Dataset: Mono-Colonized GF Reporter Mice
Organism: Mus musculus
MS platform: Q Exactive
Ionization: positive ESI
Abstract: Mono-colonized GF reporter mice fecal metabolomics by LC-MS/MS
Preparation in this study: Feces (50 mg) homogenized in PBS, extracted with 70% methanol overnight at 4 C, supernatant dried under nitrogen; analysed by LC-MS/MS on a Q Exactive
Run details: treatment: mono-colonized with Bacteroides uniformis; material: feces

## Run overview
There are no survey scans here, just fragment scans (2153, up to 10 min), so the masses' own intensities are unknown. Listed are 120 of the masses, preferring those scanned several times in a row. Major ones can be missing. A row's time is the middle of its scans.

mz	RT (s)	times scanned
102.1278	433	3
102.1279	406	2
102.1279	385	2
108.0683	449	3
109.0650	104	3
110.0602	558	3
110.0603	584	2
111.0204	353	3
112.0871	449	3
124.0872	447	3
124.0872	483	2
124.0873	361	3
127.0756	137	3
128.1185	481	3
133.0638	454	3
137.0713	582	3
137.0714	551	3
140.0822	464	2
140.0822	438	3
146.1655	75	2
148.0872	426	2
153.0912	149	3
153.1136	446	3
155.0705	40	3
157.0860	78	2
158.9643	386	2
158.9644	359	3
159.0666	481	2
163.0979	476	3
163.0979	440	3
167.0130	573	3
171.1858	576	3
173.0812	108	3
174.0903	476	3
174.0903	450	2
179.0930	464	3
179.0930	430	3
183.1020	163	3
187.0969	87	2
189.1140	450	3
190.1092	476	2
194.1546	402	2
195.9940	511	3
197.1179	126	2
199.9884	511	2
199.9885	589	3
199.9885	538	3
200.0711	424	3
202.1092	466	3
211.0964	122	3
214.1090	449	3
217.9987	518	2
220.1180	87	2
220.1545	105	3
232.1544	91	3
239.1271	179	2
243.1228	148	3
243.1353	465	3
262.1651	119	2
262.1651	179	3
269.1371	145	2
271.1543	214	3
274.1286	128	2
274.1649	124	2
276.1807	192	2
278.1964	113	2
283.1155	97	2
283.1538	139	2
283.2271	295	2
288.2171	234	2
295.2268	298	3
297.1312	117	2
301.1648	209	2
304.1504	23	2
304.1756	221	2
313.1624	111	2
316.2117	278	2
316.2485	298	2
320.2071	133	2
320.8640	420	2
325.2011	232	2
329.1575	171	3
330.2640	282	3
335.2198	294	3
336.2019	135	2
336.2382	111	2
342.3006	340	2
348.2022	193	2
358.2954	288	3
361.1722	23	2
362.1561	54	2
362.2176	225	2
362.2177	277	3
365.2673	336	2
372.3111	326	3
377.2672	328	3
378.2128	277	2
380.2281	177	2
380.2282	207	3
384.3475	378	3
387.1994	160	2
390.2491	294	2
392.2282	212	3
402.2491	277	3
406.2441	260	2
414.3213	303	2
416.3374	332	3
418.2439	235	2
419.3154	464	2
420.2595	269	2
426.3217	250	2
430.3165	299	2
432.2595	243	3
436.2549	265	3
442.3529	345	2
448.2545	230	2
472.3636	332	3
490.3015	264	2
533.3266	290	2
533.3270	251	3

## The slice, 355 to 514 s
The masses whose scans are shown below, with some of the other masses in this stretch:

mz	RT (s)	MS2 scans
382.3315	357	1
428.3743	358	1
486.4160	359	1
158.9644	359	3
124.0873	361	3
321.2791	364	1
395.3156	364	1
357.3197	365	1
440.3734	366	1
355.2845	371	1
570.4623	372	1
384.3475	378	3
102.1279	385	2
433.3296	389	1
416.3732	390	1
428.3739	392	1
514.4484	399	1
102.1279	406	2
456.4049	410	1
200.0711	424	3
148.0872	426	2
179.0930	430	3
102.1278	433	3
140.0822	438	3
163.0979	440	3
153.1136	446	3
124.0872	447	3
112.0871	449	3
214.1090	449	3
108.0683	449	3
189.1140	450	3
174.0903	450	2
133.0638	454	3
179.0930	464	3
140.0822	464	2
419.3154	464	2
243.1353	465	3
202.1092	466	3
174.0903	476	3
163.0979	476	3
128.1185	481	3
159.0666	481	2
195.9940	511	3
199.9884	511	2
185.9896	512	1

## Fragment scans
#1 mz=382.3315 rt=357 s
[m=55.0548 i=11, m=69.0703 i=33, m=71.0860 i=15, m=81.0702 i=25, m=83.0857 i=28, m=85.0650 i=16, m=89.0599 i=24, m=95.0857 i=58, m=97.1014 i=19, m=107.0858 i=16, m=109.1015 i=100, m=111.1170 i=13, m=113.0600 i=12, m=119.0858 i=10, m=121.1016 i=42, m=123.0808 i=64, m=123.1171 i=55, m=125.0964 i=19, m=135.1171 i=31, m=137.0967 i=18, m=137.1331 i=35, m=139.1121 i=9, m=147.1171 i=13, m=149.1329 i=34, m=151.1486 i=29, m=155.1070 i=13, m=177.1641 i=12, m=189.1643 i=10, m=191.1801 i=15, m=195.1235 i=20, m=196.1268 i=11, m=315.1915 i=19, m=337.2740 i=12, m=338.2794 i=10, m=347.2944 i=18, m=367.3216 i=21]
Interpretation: Likely formula C23H40O3 ([M+NH4]+, ion C23H44NO3+).
Annotated peaks: 55.0548: C4H7+; 69.0703: C5H9+; 71.0860: C5H11+; 81.0702: C6H9+; 83.0857: C6H11+; 85.0650: C5H9O+; 95.0857: C7H11+; 97.1014: C7H13+; 107.0858: C8H11+; 109.1015: C8H13+; 111.1170: C8H15+; 113.0600: C6H9O2+; 119.0858: C9H11+; 123.1171: C9H15+; 125.0964: C8H13O+; 135.1171: C10H15+; 137.1331: C10H17+; 139.1121: C9H15O+; 147.1171: C11H15+; 149.1329: C11H17+; 151.1486: C11H19+; 155.1070: C9H15O2+; 177.1641: C13H21+; 189.1643: C14H21+; 191.1801: C14H23+; 337.2740: C21H37O3+ (loss of C2H7N); 347.2944: C23H39O2+ (loss of H2O + NH3)

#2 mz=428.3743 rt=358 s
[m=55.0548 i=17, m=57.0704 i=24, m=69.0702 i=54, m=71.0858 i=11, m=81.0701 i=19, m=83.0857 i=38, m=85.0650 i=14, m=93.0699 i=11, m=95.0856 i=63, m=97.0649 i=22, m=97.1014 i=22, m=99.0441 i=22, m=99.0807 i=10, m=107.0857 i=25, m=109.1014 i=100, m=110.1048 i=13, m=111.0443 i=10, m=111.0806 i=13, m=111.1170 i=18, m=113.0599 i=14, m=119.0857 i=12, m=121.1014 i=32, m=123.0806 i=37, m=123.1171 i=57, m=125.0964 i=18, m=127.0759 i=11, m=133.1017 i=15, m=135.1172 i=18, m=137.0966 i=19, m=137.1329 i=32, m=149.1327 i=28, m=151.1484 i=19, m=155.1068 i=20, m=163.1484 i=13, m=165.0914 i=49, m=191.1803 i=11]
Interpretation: The ion is C25H50NO4+.
Annotated peaks: 55.0548: C4H7+; 57.0704: C4H9+; 69.0702: C5H9+; 71.0858: C5H11+; 81.0701: C6H9+; 83.0857: C6H11+; 85.0650: C5H9O+; 93.0699: C7H9+; 95.0856: C7H11+; 97.0649: C6H9O+; 97.1014: C7H13+; 99.0441: C5H7O2+; 99.0807: C6H11O+; 107.0857: C8H11+; 109.1014: C8H13+; 111.0443: C6H7O2+; 111.0806: C7H11O+; 111.1170: C8H15+; 113.0599: C6H9O2+; 119.0857: C9H11+; 123.1171: C9H15+; 125.0964: C8H13O+; 127.0759: C7H11O2+; 133.1017: C10H13+; 135.1172: C10H15+; 137.1329: C10H17+; 149.1327: C11H17+; 151.1484: C11H19+; 155.1068: C9H15O2+; 163.1484: C12H19+; 165.0914: C10H13O2+; 191.1803: C14H23+

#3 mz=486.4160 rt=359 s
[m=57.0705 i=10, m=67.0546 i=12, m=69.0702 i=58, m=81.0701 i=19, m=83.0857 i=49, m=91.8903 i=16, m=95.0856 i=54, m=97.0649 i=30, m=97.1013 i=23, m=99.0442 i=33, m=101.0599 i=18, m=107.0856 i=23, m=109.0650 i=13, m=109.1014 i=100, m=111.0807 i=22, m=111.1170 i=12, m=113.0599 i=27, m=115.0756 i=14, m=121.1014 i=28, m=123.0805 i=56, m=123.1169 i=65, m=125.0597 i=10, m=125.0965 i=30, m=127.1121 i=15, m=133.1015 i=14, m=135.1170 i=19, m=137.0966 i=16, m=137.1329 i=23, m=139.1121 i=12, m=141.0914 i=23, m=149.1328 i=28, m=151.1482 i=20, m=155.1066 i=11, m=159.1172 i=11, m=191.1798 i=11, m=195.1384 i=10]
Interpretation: The ion is C28H56NO5+.
Annotated peaks: 57.0705: C4H9+; 67.0546: C5H7+; 69.0702: C5H9+; 81.0701: C6H9+; 83.0857: C6H11+; 95.0856: C7H11+; 97.0649: C6H9O+; 97.1013: C7H13+; 99.0442: C5H7O2+; 101.0599: C5H9O2+; 107.0856: C8H11+; 109.0650: C7H9O+; 109.1014: C8H13+; 111.0807: C7H11O+; 111.1170: C8H15+; 113.0599: C6H9O2+; 115.0756: C6H11O2+; 123.1169: C9H15+; 125.0597: C7H9O2+; 125.0965: C8H13O+; 127.1121: C8H15O+; 133.1015: C10H13+; 135.1170: C10H15+; 137.1329: C10H17+; 139.1121: C9H15O+; 141.0914: C8H13O2+; 149.1328: C11H17+; 151.1482: C11H19+; 155.1066: C9H15O2+; 159.1172: C12H15+; 191.1798: C14H23+; 195.1384: C12H19O2+

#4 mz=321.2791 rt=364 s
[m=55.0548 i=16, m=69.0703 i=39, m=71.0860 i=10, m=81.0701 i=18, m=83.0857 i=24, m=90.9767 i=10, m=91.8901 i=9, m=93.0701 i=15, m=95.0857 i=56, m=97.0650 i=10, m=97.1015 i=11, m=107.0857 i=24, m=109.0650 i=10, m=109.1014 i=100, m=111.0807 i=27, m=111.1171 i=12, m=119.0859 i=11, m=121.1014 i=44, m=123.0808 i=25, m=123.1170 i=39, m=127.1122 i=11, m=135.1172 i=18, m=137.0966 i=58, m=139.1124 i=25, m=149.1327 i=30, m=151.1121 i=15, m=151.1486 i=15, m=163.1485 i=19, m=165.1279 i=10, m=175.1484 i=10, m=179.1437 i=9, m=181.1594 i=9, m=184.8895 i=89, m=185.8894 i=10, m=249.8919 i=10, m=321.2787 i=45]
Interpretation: The ion is C21H37O2+.
Annotated peaks: 55.0548: C4H7+; 69.0703: C5H9+; 71.0860: C5H11+; 81.0701: C6H9+; 83.0857: C6H11+; 93.0701: C7H9+; 95.0857: C7H11+; 97.0650: C6H9O+; 97.1015: C7H13+; 107.0857: C8H11+; 109.0650: C7H9O+; 109.1014: C8H13+; 111.0807: C7H11O+; 111.1171: C8H15+; 119.0859: C9H11+; 123.1170: C9H15+; 127.1122: C8H15O+; 135.1172: C10H15+; 139.1124: C9H15O+; 149.1327: C11H17+; 151.1121: C10H15O+; 151.1486: C11H19+; 163.1485: C12H19+; 165.1279: C11H17O+; 175.1484: C13H19+; 179.1437: C12H19O+; 181.1594: C12H21O+; 321.2787: C21H37O2+ precursor

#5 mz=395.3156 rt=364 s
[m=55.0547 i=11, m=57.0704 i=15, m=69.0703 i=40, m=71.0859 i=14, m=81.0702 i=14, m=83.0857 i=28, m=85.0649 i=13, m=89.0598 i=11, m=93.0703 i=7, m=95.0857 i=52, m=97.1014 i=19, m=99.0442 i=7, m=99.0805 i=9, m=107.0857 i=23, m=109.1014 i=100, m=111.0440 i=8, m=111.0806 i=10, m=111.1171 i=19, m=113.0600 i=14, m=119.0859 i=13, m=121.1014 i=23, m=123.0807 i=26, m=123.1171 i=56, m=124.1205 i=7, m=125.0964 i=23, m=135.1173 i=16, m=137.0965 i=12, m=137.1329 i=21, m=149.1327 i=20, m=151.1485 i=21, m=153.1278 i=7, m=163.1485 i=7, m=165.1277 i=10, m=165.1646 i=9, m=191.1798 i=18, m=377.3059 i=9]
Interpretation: The ion is C24H43O4+.
Annotated peaks: 55.0547: C4H7+; 57.0704: C4H9+; 69.0703: C5H9+; 71.0859: C5H11+; 81.0702: C6H9+; 83.0857: C6H11+; 85.0649: C5H9O+; 93.0703: C7H9+; 95.0857: C7H11+; 97.1014: C7H13+; 99.0442: C5H7O2+; 99.0805: C6H11O+; 107.0857: C8H11+; 109.1014: C8H13+; 111.0440: C6H7O2+; 111.0806: C7H11O+; 111.1171: C8H15+; 113.0600: C6H9O2+; 119.0859: C9H11+; 123.1171: C9H15+; 125.0964: C8H13O+; 135.1173: C10H15+; 137.1329: C10H17+; 149.1327: C11H17+; 151.1485: C11H19+; 153.1278: C10H17O+; 163.1485: C12H19+; 165.1277: C11H17O+; 165.1646: C12H21+; 191.1798: C14H23+; 377.3059: C24H41O3+ (loss of H2O)

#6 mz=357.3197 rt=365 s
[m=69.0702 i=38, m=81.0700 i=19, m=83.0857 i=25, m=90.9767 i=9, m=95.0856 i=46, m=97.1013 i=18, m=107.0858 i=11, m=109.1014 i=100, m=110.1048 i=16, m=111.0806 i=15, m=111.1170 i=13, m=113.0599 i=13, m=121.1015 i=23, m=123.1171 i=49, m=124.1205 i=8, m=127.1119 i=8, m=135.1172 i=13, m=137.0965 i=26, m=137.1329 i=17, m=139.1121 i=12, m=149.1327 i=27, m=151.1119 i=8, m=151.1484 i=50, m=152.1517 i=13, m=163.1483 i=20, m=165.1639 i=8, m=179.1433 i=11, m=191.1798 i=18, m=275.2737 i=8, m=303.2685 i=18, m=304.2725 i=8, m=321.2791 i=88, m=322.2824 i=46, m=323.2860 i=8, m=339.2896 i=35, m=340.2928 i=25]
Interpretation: Likely formula C21H38O3 ([M+NH4]+, ion C21H42NO3+). What was isolated is the M+1 isotope of that ion.

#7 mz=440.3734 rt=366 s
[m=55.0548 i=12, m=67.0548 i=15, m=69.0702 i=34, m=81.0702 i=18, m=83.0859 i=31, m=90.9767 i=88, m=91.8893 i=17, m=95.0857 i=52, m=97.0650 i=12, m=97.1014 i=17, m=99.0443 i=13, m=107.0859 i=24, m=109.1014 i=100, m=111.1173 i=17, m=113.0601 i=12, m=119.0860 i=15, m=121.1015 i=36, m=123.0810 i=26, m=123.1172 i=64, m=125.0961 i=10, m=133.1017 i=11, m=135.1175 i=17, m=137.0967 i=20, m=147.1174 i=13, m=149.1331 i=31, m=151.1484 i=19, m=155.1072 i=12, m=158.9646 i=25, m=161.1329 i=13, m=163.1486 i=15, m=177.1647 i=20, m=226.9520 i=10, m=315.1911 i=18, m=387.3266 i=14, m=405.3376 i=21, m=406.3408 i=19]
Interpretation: Likely formula C26H46O4 ([M+NH4]+, ion C26H50NO4+).
Annotated peaks: 55.0548: C4H7+; 67.0548: C5H7+; 69.0702: C5H9+; 81.0702: C6H9+; 83.0859: C6H11+; 95.0857: C7H11+; 97.0650: C6H9O+; 97.1014: C7H13+; 99.0443: C5H7O2+; 107.0859: C8H11+; 109.1014: C8H13+; 111.1173: C8H15+; 113.0601: C6H9O2+; 119.0860: C9H11+; 123.1172: C9H15+; 125.0961: C8H13O+; 133.1017: C10H13+; 135.1175: C10H15+; 147.1174: C11H15+; 149.1331: C11H17+; 151.1484: C11H19+; 155.1072: C9H15O2+; 161.1329: C12H17+; 163.1486: C12H19+; 177.1647: C13H21+; 387.3266: C26H43O2+ (loss of 2 H2O + NH3); 405.3376: C26H45O3+ (loss of H2O + NH3)

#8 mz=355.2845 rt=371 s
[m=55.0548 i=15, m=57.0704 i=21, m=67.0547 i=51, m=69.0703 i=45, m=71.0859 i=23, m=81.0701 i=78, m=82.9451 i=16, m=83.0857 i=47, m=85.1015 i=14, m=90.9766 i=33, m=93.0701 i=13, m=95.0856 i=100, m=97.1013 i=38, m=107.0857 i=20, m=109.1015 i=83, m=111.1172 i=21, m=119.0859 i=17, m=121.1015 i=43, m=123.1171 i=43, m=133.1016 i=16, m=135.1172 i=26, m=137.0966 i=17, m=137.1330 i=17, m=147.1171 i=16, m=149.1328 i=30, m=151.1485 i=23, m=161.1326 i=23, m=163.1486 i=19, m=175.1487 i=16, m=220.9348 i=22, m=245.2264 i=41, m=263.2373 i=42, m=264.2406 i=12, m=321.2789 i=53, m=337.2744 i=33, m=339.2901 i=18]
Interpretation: [M+H]+ of C21H38O4. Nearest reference: MG 18:2; the fit is partial.
Annotated peaks: 81.0701: C6H9+; 83.0857: C6H11+; 85.1015: C6H13+; 93.0701: C7H9+; 95.0856: C7H11+; 97.1013: C7H13+; 107.0857: C8H11+; 109.1015: C8H13+; 111.1172: C8H15+; 119.0859: C9H11+; 123.1171: C9H15+; 133.1016: C10H13+; 135.1172: C10H15+; 137.1330: C10H17+; 147.1171: C11H15+; 149.1328: C11H17+; 151.1485: C11H19+; 161.1326: C12H17+; 163.1486: C12H19+; 175.1487: C13H19+; 245.2264: C18H29+; 263.2373: C18H31O+ (loss of C3H8O3); 337.2744: C21H37O3+ (loss of H2O)

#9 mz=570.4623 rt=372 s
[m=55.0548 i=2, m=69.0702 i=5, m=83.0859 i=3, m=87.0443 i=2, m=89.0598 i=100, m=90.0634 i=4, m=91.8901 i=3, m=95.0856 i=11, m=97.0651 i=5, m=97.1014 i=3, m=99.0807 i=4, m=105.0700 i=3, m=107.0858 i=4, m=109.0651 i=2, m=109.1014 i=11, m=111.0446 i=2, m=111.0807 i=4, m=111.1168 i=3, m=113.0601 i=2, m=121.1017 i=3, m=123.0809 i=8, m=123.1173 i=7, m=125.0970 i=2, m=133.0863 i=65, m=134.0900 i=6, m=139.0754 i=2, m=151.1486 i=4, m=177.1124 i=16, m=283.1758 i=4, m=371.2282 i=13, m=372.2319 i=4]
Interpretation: Fragments with one fitting formula: 133.0863 C6H13O3+, 123.1173 C9H15+, 109.1014 C8H13+, 95.0856 C7H11+, 89.0598 C4H9O2+. Possible markers: 133.0863 (polyethylene glycol unit), 89.0598 (polyethylene glycol unit).

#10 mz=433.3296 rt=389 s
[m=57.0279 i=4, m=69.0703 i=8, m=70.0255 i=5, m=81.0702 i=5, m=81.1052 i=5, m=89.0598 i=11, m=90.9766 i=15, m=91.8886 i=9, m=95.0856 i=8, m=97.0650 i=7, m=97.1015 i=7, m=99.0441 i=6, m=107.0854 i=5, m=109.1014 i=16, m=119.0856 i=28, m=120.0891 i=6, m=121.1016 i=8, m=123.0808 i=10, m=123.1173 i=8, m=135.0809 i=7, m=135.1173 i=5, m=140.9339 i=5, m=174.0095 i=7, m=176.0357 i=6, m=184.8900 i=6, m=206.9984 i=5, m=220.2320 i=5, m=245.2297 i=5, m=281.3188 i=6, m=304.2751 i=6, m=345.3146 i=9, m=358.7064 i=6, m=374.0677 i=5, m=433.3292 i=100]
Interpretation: Likely formula C25H46O4 ([M+Na]+, ion C25H46NaO4+). Another ion of the same compound would help confirm this.
Annotated peaks: 69.0703: C5H9+; 81.0702: C6H9+; 95.0856: C7H11+; 97.0650: C6H9O+; 97.1015: C7H13+; 99.0441: C5H7O2+; 107.0854: C8H11+; 109.1014: C8H13+; 119.0856: C9H11+; 123.1173: C9H15+; 135.0809: C9H11O+; 135.1173: C10H15+; 345.3146: C22H42NaO+ (loss of C3H4O3); 433.3292: C25H46NaO4+ precursor

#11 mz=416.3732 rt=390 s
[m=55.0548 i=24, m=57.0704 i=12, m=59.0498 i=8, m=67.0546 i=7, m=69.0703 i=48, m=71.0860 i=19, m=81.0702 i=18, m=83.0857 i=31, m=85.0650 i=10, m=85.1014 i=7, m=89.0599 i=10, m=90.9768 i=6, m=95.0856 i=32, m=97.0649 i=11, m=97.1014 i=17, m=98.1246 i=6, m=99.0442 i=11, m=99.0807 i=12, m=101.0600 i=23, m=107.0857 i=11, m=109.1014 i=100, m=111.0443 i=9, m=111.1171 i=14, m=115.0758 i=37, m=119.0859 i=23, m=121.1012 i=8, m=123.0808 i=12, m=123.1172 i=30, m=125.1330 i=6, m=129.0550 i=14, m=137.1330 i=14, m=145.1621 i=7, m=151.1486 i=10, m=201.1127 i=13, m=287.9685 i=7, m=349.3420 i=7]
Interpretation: Tentative composition C24H50NO4+.
Candidates for C24H46O4 [M+NH4]+, with the chance of each: Dilauroyl peroxide, CCCCCCCCCCCC(=O)OOC(=O)CCCCCCCCCCC 0.32; not listed 0.68
Annotated peaks: 55.0548: C4H7+; 57.0704: C4H9+; 59.0498: C3H7O+; 67.0546: C5H7+; 69.0703: C5H9+; 71.0860: C5H11+; 81.0702: C6H9+; 83.0857: C6H11+; 85.0650: C5H9O+; 85.1014: C6H13+; 95.0856: C7H11+; 97.0649: C6H9O+; 97.1014: C7H13+; 99.0442: C5H7O2+; 99.0807: C6H11O+; 101.0600: C5H9O2+; 107.0857: C8H11+; 109.1014: C8H13+; 111.0443: C6H7O2+; 111.1171: C8H15+; 115.0758: C6H11O2+; 119.0859: C9H11+; 123.1172: C9H15+; 125.1330: C9H17+; 129.0550: C6H9O3+; 137.1330: C10H17+; 151.1486: C11H19+; 201.1127: C10H17O4+

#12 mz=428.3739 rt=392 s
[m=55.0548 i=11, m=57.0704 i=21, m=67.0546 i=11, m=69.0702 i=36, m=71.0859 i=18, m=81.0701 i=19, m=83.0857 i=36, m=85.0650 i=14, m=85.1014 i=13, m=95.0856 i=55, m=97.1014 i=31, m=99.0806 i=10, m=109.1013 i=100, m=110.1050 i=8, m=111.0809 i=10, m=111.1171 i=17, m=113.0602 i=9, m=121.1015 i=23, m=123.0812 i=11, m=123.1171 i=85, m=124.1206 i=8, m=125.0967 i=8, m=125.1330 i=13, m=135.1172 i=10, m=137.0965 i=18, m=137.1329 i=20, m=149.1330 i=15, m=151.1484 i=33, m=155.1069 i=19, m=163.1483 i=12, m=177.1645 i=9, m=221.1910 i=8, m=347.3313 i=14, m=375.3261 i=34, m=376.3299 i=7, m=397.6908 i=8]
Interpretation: Comes out with scan 10, and together they fit one molecule, C25H46O4, as [M+Na]+ there and [M+NH4]+ here. The ion is then C25H50NO4+.
Annotated peaks: 55.0548: C4H7+; 57.0704: C4H9+; 67.0546: C5H7+; 69.0702: C5H9+; 71.0859: C5H11+; 81.0701: C6H9+; 83.0857: C6H11+; 85.0650: C5H9O+; 85.1014: C6H13+; 95.0856: C7H11+; 97.1014: C7H13+; 99.0806: C6H11O+; 109.1013: C8H13+; 111.0809: C7H11O+; 111.1171: C8H15+; 113.0602: C6H9O2+; 123.1171: C9H15+; 125.0967: C8H13O+; 125.1330: C9H17+; 135.1172: C10H15+; 137.1329: C10H17+; 149.1330: C11H17+; 151.1484: C11H19+; 155.1069: C9H15O2+; 163.1483: C12H19+; 177.1645: C13H21+; 221.1910: C15H25O+; 347.3313: C24H43O+; 375.3261: C25H43O2+ (loss of 2 H2O + NH3)

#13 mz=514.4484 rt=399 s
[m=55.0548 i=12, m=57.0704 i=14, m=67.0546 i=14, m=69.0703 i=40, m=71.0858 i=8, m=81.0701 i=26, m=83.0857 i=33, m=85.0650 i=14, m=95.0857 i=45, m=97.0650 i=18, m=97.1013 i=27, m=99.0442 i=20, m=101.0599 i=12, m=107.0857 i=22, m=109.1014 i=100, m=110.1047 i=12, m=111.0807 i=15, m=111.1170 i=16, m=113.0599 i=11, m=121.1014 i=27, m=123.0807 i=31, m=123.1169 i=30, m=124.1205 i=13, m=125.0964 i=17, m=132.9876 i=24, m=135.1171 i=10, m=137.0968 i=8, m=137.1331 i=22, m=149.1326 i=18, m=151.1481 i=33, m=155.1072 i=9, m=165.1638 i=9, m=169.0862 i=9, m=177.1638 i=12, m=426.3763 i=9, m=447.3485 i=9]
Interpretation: Candidate ion formulas, none certain: C30H60NO5+ 0.50. Under C30H60NO5+: peaks explained: 177.1638 C13H21+, 169.0862 C9H13O3+, 165.1638 C12H21+, 155.1072 C9H15O2+, 151.1481 C11H19+, 149.1326 C11H17+, 137.1331 C10H17+, 135.1171 C10H15+, 125.0964 C8H13O+, 123.1169 C9H15+, 113.0599 C6H9O2+, 111.1170 C8H15+, 111.0807 C7H11O+, 109.1014 C8H13+, 107.0857 C8H11+, 101.0599 C5H9O2+, 99.0442 C5H7O2+, 97.1013 C7H13+, 97.0650 C6H9O+, 95.0857 C7H11+, 85.0650 C5H9O+, 83.0857 C6H11+, 81.0701 C6H9+, 71.0858 C5H11+, 69.0703 C5H9+, 67.0546 C5H7+, 57.0704 C4H9+, 55.0548 C4H7+.

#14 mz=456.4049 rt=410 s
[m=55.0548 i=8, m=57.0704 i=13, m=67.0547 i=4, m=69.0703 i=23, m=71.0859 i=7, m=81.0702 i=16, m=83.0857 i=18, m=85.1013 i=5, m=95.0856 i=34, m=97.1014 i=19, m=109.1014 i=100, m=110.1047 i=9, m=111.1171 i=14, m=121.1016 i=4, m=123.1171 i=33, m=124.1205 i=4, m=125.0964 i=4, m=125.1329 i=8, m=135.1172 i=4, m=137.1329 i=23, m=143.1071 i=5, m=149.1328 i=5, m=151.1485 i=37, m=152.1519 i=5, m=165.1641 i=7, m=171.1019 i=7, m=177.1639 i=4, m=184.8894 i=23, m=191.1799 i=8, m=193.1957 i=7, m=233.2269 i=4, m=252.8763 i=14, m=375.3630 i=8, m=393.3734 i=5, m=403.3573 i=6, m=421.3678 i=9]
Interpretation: Likely formula C27H50O4 ([M+NH4]+, ion C27H54NO4+).
Annotated peaks: 55.0548: C4H7+; 57.0704: C4H9+; 67.0547: C5H7+; 69.0703: C5H9+; 71.0859: C5H11+; 81.0702: C6H9+; 83.0857: C6H11+; 85.1013: C6H13+; 95.0856: C7H11+; 97.1014: C7H13+; 109.1014: C8H13+; 111.1171: C8H15+; 123.1171: C9H15+; 125.0964: C8H13O+; 125.1329: C9H17+; 135.1172: C10H15+; 137.1329: C10H17+; 143.1071: C8H15O2+; 149.1328: C11H17+; 151.1485: C11H19+; 165.1641: C12H21+; 171.1019: C9H15O3+; 191.1799: C14H23+; 193.1957: C14H25+; 233.2269: C17H29+; 375.3630: C26H47O+; 393.3734: C26H49O2+ (loss of CH5NO2); 403.3573: C27H47O2+ (loss of 2 H2O + NH3); 421.3678: C27H49O3+ (loss of H2O + NH3)

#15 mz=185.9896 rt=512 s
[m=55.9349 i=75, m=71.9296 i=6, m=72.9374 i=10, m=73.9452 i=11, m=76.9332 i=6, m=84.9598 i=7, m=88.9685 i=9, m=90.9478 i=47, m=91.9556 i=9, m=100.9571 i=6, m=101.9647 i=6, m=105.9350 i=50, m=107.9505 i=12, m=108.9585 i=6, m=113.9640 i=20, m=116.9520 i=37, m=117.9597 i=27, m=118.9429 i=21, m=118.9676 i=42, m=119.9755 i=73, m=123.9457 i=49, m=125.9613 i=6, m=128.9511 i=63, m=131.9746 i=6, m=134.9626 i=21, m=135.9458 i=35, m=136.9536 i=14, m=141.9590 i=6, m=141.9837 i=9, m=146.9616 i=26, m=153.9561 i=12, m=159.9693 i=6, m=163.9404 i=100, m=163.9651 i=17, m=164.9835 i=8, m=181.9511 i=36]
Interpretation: Reads as inorganic or metal-containing ion.

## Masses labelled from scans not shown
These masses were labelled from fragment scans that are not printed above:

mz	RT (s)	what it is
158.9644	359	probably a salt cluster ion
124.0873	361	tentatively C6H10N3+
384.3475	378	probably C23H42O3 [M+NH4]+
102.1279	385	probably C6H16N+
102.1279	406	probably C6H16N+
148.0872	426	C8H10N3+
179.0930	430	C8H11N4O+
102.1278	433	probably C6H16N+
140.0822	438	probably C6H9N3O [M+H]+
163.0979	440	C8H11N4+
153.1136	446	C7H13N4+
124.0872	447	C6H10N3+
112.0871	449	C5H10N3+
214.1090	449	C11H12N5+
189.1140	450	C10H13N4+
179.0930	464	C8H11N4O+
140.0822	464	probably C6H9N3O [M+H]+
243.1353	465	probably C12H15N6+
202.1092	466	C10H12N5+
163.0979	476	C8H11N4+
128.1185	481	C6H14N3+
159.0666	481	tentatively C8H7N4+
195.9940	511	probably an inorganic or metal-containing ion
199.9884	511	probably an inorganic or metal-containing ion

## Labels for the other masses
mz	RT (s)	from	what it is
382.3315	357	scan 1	probably C23H40O3 [M+NH4]+
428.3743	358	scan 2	C25H50NO4+
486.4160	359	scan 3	C28H56NO5+
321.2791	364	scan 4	C21H37O2+
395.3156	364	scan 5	C24H43O4+
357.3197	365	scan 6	perhaps an isotope peak of C21H42NO3+
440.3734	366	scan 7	probably C26H46O4 [M+NH4]+
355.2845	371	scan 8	tentatively MG 18:2 or an isomer, C21H38O4 [M+H]+
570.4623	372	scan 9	unknown
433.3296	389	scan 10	probably C25H46O4 [M+Na]+
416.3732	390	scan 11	tentatively C24H50NO4+
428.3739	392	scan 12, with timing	probably [M+NH4]+ of the molecule that gives 433.3296 (C25H46O4)
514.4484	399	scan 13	unknown
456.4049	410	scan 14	probably C27H50O4 [M+NH4]+
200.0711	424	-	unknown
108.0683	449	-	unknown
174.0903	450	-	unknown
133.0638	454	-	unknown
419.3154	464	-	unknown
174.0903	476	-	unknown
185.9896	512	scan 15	probably an inorganic or metal-containing ion

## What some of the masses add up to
- At 389 s, 2 masses probably come from one molecule, C25H46O4: 433.3296 [M+Na]+ and 428.3739 [M+NH4]+.